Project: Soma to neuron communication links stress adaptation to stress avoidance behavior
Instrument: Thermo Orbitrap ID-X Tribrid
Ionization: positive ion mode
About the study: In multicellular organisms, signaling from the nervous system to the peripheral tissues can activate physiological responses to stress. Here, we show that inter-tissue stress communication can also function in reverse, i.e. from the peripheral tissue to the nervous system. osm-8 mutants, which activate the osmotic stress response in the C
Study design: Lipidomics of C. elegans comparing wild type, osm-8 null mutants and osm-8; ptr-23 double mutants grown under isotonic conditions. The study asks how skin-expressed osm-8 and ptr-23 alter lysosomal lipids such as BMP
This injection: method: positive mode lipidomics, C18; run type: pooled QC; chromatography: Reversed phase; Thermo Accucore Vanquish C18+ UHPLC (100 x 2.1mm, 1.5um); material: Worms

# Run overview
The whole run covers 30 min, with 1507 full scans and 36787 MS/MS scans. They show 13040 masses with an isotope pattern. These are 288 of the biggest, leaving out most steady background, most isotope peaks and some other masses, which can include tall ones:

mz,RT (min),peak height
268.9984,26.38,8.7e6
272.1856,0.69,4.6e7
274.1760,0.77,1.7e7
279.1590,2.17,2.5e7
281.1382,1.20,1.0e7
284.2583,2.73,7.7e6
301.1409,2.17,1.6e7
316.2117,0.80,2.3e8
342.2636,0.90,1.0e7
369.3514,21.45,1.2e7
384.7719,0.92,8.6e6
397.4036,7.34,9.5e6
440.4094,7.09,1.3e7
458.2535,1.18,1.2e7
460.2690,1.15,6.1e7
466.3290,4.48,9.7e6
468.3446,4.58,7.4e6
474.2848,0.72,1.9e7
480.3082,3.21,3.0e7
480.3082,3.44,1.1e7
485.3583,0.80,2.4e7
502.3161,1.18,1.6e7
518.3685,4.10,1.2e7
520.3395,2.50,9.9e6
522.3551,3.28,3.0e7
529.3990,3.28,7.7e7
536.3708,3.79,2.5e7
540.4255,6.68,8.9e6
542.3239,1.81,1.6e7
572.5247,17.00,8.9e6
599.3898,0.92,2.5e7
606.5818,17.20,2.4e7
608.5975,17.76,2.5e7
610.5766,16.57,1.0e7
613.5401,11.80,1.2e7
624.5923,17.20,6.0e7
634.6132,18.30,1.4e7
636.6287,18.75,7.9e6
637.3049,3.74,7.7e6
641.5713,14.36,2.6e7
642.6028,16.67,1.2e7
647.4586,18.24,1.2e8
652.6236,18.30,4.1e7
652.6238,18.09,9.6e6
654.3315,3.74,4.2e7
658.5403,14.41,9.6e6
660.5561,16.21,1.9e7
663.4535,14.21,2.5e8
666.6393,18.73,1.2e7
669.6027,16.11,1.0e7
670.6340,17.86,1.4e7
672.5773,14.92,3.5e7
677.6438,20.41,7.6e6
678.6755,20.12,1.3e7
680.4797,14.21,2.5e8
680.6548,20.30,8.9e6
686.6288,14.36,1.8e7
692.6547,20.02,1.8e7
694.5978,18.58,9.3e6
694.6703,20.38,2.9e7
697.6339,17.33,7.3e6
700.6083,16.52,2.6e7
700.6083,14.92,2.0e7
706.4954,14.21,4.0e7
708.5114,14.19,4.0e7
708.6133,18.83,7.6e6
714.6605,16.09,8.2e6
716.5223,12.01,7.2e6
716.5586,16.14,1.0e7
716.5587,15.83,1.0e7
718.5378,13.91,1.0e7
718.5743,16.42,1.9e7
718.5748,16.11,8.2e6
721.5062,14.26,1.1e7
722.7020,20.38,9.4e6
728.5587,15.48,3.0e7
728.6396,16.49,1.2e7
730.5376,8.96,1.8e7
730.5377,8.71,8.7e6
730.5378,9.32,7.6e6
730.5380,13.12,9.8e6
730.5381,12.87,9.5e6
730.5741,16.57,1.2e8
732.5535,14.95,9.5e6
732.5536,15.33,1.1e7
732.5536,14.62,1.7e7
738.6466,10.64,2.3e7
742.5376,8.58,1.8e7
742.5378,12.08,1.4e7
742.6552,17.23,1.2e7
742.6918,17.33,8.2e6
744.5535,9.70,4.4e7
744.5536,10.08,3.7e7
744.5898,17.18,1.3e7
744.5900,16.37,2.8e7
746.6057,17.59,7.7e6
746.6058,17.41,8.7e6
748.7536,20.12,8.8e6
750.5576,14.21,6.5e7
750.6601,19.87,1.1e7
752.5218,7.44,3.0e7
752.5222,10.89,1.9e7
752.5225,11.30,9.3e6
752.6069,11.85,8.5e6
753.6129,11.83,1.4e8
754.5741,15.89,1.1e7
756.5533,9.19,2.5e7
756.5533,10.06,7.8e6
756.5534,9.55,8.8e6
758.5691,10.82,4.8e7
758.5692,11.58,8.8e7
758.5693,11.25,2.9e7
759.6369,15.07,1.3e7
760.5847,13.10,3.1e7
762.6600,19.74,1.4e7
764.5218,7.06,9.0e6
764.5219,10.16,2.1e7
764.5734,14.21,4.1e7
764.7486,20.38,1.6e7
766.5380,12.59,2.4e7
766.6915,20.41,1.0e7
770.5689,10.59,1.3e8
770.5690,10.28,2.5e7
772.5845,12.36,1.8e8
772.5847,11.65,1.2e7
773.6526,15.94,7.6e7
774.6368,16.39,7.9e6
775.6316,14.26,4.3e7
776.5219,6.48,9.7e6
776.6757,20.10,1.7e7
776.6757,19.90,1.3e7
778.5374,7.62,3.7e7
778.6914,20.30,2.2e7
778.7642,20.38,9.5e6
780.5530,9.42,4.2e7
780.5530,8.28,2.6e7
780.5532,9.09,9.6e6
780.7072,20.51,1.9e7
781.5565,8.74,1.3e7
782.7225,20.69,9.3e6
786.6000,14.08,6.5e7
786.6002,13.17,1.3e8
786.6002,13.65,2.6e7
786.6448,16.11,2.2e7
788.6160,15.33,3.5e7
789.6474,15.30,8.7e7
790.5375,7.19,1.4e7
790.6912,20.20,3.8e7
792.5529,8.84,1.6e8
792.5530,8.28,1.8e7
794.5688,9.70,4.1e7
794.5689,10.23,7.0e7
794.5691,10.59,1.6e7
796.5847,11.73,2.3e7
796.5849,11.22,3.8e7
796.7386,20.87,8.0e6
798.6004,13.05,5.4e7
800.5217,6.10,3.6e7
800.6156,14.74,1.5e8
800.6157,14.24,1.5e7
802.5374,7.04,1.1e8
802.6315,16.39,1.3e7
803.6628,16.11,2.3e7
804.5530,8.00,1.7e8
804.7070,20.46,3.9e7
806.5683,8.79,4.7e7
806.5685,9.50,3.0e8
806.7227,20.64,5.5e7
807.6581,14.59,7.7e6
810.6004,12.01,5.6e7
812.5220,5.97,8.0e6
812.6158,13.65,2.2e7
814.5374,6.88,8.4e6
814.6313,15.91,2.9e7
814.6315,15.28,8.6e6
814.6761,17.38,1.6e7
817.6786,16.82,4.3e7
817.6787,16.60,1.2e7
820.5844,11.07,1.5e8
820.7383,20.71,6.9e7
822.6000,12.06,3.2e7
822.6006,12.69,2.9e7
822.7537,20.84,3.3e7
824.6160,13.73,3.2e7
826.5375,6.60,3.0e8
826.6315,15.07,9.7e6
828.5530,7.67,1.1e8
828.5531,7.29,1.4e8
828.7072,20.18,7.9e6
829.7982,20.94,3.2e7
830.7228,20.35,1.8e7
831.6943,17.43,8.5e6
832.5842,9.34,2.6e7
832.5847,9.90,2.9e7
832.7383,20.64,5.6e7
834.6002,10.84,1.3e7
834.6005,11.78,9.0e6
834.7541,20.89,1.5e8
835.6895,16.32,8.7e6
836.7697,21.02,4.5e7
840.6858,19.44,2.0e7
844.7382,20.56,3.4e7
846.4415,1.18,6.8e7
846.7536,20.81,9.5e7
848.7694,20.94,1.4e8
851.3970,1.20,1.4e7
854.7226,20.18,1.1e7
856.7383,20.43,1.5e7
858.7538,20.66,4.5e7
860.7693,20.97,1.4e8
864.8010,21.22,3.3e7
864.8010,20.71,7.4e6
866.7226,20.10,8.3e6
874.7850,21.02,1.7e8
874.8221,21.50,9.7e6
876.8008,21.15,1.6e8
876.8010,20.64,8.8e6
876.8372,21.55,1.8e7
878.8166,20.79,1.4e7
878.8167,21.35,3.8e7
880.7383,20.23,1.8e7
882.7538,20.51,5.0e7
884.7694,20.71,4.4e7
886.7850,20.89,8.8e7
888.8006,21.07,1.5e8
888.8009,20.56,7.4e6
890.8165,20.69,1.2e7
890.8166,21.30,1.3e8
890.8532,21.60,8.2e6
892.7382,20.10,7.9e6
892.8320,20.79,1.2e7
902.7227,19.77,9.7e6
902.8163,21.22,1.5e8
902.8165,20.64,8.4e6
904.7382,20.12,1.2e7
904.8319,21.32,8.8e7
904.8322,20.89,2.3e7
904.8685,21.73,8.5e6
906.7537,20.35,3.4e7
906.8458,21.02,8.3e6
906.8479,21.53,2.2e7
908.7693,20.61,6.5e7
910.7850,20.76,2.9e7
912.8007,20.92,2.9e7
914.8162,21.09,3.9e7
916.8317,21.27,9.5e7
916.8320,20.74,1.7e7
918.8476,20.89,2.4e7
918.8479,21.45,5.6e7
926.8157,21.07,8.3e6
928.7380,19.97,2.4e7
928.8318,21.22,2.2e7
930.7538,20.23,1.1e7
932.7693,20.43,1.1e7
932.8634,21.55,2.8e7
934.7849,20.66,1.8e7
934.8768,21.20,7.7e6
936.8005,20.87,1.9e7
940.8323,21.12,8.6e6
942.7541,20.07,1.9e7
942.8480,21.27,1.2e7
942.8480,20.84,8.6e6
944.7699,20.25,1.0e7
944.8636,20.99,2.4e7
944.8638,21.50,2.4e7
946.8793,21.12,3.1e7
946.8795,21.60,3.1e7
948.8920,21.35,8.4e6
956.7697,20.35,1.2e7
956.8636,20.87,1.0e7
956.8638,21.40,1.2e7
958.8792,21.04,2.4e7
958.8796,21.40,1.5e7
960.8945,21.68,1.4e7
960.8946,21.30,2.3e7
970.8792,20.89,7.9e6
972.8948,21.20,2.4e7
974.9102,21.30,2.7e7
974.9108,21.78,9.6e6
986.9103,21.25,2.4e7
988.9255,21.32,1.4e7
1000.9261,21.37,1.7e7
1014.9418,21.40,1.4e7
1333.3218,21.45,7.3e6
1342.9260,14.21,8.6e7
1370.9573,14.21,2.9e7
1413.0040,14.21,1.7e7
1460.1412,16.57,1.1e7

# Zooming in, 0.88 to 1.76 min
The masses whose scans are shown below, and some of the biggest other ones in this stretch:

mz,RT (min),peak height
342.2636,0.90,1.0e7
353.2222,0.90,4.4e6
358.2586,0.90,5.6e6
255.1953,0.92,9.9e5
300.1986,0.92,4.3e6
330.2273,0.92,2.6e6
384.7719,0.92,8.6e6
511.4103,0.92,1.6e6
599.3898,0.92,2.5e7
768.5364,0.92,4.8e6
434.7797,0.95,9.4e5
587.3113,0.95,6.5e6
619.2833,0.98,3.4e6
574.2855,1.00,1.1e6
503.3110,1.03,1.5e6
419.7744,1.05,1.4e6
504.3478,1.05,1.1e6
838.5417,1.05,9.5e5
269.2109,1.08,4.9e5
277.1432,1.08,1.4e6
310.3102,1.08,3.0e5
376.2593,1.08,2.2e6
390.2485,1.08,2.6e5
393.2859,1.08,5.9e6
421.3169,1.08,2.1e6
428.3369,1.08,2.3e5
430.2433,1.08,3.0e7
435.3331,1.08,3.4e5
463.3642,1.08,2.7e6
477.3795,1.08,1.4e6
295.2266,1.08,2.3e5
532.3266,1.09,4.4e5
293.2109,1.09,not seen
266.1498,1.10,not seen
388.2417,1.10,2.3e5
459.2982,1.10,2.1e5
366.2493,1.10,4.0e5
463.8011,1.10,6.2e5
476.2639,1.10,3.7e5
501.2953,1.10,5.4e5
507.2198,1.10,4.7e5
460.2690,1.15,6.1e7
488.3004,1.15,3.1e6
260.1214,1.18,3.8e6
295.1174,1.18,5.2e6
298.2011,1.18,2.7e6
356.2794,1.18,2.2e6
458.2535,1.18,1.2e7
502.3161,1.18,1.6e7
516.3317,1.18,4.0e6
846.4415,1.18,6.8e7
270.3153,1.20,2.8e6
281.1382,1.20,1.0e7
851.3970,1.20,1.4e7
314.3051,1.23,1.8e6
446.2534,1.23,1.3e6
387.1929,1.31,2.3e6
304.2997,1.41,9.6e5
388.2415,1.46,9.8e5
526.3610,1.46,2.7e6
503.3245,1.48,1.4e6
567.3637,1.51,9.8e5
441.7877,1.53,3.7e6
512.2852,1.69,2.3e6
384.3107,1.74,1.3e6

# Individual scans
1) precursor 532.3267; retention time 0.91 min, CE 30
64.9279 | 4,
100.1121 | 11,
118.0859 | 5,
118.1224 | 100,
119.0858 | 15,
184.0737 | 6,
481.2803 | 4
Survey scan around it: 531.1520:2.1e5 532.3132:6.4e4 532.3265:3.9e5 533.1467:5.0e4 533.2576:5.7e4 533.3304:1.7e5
Ion formula probably C30H46NO7+. This ion alone may not settle the call.
Assigned peaks:
  119.0858: C9H11+
  118.1224: C6H16NO+
  118.0859: C5H12NO2+
  100.1121: C6H14N+

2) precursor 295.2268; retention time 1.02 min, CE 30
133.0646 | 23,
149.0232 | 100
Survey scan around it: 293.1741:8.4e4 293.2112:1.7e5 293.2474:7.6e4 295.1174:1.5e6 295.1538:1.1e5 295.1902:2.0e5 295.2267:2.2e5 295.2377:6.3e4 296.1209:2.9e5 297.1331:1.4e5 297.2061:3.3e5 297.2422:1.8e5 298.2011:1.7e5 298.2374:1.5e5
The ion is C18H31O3+. The spectrum may be mixed.

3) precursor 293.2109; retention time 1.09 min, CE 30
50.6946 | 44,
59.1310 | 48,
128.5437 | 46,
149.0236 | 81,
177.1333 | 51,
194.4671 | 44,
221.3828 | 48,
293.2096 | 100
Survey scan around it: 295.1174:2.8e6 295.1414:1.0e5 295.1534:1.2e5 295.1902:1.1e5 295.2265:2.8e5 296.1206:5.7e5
Ion formula probably C18H29O3+. A better scan would help confirm this. Much of the strong signal is not assigned to this ion.

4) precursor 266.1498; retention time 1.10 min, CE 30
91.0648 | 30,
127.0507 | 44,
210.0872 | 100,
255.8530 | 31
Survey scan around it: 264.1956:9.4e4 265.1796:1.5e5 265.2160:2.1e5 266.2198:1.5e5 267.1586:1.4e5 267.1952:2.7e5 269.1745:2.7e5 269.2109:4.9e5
Ion C13H20N3O3+, likely [M+H]+ of C13H19N3O3; structure open. A better scan would help confirm this.
Assigned peaks:
  210.0872: C9H12N3O3+ loss of C4H8
  127.0507: C5H7N2O2+
Chance of each structure for C13H19N3O3 [M+H]+:
  0.08 C=CCn1c(=O)n(CC=C)c(=O)n(C(C)(C)C)c1=O (in silico)
  0.03 1-butyl-3,5-bis(prop-2-enyl)-1,3,5-triazinane-2,4,6-trione, C=CCn1c(=O)n(CC=C)c(=O)n(CCCC)c1=O
  0.89 not listed

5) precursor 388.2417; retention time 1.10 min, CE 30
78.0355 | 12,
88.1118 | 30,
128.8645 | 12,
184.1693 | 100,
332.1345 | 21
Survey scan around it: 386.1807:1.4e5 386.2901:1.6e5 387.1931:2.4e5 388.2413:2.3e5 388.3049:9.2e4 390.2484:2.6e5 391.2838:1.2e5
Small ions: 88.1118 C5H14N+. Formula candidates: C22H34N3OS+ 0.47. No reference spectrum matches.

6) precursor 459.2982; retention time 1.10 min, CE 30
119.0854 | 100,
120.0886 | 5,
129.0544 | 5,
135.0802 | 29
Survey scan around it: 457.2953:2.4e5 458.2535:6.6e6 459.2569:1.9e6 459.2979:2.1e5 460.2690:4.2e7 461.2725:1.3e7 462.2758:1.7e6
Small ions: 135.0802 C9H11O+, 119.0854 C9H11+. No confident formula. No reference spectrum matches. The spectrum may be mixed.

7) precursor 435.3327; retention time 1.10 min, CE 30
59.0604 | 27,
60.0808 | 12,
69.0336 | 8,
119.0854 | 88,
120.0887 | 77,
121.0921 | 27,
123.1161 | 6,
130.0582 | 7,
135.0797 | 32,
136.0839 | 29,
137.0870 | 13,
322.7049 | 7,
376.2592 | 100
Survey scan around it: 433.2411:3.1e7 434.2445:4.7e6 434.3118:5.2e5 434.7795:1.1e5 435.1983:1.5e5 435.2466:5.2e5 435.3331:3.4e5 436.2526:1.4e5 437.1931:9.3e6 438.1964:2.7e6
Mass differences fit C3H9N to 376.2592. Formula candidates: C24H43N4O3+ 0.52. If right, neutral C24H42N4O3, [M+H]+. If C24H43N4O3+: assigned product ions: 376.2592 C21H34N3O3+, 135.0797 C9H11O+, 123.1161 C9H15+, 119.0854 C9H11+, 69.0336 C4H5O+, 60.0808 C3H10N+, 59.0604 C2H7N2+. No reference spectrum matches. The spectrum may be mixed.

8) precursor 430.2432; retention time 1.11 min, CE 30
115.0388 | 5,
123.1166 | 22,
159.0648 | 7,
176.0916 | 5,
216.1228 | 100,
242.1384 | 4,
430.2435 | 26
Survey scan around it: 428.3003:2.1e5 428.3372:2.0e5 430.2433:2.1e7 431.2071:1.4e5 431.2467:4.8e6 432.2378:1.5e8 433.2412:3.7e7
The ion is C21H36NO8+.
Assigned peaks:
  430.2435: C21H36NO8+ (precursor)
  242.1384: C12H20NO4+
  216.1228: C10H18NO4+
  176.0916: C7H14NO4+
  159.0648: C7H11O4+
  123.1166: C9H15+
  115.0388: C5H7O3+

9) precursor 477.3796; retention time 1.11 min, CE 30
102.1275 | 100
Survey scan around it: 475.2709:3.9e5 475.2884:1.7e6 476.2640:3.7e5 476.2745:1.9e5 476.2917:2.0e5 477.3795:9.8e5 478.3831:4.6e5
Small ions: 102.1275 C6H16N+. Formula candidates: C27H49N4O3+ 0.69. If right, neutral C27H48N4O3, [M+H]+. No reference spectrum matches.

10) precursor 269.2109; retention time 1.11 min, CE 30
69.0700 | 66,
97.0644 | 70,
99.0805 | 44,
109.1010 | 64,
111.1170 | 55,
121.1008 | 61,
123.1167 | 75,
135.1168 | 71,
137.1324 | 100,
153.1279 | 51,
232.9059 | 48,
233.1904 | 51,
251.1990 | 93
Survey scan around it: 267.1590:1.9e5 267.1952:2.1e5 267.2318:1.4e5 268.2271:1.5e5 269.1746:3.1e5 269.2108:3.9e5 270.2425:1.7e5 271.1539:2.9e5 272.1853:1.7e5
Ion formula probably C16H29O3+.
Assigned peaks:
  233.1904: C16H25O+ loss of 2 H2O
  153.1279: C10H17O+
  137.1324: C10H17+
  135.1168: C10H15+
  123.1167: C9H15+
  121.1008: C9H13+
  111.1170: C8H15+
  109.1010: C8H13+
  99.0805: C6H11O+
  97.0644: C6H9O+
  69.0700: C5H9+

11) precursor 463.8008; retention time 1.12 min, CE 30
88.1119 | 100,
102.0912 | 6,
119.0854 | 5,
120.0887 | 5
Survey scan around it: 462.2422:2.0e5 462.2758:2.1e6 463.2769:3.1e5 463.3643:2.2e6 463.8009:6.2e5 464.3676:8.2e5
Small ions: 102.0912 C5H12NO+, 88.1119 C5H14N+. No confident formula. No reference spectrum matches. The spectrum may be mixed.

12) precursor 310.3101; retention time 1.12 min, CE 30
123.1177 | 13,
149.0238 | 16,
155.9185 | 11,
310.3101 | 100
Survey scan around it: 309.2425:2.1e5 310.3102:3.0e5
The ion is C20H40NO+. A better scan would help confirm this.

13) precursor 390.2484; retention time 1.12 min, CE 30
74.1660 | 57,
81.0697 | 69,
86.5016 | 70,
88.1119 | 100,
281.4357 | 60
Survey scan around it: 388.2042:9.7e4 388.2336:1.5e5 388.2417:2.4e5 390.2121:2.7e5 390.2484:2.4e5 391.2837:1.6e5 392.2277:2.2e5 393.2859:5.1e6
Ion formula probably C19H36NO7+. A better scan would help confirm this. Much of the strong signal is not assigned to this ion. The spectrum may be mixed.

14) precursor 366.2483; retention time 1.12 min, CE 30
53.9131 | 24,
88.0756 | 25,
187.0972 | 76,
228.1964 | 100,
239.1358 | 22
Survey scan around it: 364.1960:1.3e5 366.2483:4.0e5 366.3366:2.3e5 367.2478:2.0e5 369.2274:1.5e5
Ion formula probably C17H36NO7+. A better scan would help confirm this.

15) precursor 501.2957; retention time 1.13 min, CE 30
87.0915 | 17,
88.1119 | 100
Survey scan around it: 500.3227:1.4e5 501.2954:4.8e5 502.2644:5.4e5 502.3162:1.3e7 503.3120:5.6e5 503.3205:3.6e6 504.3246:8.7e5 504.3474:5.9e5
Formula candidates: C28H41N2O6+ 0.86. If C28H41N2O6+: assigned product ions: 88.1119 C5H14N+, 87.0915 C4H11N2+. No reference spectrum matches.

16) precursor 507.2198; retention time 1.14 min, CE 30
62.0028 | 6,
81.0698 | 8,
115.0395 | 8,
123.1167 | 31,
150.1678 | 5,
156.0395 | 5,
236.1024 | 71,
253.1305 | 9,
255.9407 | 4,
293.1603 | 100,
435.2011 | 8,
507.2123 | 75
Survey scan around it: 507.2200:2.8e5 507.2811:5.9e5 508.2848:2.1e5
Small ions: 123.1167 C9H15+, 81.0698 C6H9+. No confident formula. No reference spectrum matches. The spectrum may be mixed.

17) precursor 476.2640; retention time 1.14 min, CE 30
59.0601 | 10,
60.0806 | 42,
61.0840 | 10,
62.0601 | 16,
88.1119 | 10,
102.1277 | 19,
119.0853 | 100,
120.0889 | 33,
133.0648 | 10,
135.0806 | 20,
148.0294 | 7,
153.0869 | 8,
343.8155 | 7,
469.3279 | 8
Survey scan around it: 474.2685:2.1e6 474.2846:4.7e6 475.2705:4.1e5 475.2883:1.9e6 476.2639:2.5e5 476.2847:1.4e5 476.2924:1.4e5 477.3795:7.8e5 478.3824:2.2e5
Small ions: 135.0806 C9H11O+, 119.0853 C9H11+, 102.1277 C6H16N+, 88.1119 C5H14N+, 62.0601 C2H8NO+, 60.0806 C3H10N+, 59.0601 C2H7N2+. No confident formula. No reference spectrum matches. The spectrum may be mixed.

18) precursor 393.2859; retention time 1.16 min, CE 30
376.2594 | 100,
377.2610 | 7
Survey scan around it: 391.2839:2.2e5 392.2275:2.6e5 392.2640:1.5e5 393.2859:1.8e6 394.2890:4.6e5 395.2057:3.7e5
Ion formula probably C21H37N4O3+.
Assigned peaks:
  376.2594: C21H34N3O3+ loss of NH3

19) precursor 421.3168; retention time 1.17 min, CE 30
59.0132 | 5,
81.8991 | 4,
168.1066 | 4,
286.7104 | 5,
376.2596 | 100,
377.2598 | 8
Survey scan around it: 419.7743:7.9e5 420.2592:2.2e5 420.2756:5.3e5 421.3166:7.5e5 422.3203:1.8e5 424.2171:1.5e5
Ion formula probably C23H41N4O3+. A better scan would help confirm this.
Assigned peaks:
  376.2596: C21H34N3O3+ loss of C2H7N
  59.0132: C2H3O2+

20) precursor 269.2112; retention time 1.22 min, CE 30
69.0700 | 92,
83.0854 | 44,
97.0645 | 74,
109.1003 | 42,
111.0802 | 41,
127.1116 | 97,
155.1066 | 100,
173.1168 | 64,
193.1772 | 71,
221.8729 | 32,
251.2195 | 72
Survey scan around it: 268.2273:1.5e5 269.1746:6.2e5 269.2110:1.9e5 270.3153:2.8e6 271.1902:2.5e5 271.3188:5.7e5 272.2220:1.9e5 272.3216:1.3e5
The ion is C16H29O3+.
Assigned peaks:
  173.1168: C9H17O3+ loss of C7H12
  155.1066: C9H15O2+
  127.1116: C8H15O+
  111.0802: C7H11O+
  109.1003: C8H13+
  97.0645: C6H9O+
  83.0854: C6H11+
  69.0700: C5H9+

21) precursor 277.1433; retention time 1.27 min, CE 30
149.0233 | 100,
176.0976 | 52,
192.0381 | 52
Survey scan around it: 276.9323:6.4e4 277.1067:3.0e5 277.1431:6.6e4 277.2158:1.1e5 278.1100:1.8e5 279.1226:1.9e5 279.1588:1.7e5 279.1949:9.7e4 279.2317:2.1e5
Ion formula probably C16H21O4+. A better scan would help confirm this. The spectrum may be mixed.

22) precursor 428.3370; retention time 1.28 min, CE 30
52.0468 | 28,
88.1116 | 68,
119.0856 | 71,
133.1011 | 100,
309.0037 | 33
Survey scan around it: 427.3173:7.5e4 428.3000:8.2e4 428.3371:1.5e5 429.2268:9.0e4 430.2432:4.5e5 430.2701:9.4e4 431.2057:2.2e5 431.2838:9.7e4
Ion formula probably C24H46NO5+. A better scan would help confirm this.
Assigned peaks:
  133.1011: C10H13+
  119.0856: C9H11+
  88.1116: C5H14N+

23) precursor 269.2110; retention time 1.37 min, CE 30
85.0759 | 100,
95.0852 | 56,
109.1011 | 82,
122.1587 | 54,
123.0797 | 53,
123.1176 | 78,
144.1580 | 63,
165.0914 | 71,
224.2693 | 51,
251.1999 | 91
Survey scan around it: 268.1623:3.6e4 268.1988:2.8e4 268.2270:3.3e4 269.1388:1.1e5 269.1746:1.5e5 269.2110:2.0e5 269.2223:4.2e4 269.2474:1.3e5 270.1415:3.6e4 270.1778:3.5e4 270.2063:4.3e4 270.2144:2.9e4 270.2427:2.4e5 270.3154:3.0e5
The ion is C16H29O3+. A better scan would help confirm this. The spectrum may be mixed.

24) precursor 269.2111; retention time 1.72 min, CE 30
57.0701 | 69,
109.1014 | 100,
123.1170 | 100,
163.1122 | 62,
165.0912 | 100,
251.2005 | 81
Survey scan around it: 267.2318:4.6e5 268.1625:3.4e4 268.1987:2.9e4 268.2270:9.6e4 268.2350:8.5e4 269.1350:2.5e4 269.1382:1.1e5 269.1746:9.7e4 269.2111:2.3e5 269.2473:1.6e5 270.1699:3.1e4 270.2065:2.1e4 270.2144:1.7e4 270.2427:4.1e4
The ion is C16H29O3+.
Assigned peaks:
  251.2005: C16H27O2+ loss of H2O
  123.1170: C9H15+
  109.1014: C8H13+
  57.0701: C4H9+

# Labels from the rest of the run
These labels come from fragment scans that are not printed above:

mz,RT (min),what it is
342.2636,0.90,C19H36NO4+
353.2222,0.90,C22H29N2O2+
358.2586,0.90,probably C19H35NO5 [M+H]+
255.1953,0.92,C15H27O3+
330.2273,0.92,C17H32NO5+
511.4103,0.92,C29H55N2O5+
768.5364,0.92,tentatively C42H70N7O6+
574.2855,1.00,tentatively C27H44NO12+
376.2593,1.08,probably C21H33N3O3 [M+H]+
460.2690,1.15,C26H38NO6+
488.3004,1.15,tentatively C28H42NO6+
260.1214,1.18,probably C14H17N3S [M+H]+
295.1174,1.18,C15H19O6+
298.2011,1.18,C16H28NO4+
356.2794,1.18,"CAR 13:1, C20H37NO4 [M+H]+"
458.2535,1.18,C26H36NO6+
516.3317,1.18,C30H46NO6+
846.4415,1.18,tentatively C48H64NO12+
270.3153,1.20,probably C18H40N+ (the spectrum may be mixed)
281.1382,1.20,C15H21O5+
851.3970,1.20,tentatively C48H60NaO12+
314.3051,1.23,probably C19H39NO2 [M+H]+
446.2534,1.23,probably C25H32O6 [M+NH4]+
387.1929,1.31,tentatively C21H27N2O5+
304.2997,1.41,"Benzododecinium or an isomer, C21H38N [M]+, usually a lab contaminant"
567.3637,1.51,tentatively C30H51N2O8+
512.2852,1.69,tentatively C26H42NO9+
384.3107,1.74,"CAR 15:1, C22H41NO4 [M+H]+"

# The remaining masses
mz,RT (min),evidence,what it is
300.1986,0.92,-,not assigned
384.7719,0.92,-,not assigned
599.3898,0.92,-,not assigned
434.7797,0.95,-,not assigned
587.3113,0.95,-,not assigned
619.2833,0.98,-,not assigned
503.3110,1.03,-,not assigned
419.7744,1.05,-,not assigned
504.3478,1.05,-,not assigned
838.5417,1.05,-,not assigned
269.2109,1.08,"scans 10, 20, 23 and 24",tentatively C16H29O3+
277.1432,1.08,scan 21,tentatively C16H21O4+ (the spectrum may be mixed)
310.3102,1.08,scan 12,probably C20H40NO+
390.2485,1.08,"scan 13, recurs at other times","tentatively C19H36NO7+ (the spectrum may be mixed) (perhaps background, or a peak's tail)"
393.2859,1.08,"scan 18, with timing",probably [M+NH4]+ of the molecule that gives 376.2593 (C21H33N3O3)
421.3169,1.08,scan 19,tentatively C23H41N4O3+
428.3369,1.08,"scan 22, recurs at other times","tentatively C24H46NO5+ (perhaps background, or a peak's tail)"
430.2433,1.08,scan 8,C21H36NO8+
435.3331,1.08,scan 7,not assigned
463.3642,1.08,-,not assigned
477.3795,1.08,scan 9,not assigned
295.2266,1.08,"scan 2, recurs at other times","probably C18H31O3+ (the spectrum may be mixed) (perhaps background, or a peak's tail)"
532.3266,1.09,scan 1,tentatively C30H46NO7+
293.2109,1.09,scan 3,"tentatively C18H29O3+ (the spectrum may be mixed) (not in the survey scan, so doubtful)"
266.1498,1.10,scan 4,"probably C13H19N3O3 [M+H]+ (not in the survey scan, so doubtful)"
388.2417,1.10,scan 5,not assigned
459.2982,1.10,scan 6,not assigned
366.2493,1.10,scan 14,tentatively C17H36NO7+
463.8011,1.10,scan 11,not assigned
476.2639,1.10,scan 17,not assigned
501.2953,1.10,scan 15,not assigned
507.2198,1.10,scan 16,not assigned
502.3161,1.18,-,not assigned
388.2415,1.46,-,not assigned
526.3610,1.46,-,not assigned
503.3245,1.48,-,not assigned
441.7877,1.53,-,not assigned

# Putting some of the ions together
- At 1.08 min, 2 masses probably come from one molecule, C21H33N3O3: 376.2593 [M+H]+ and 393.2859 [M+NH4]+.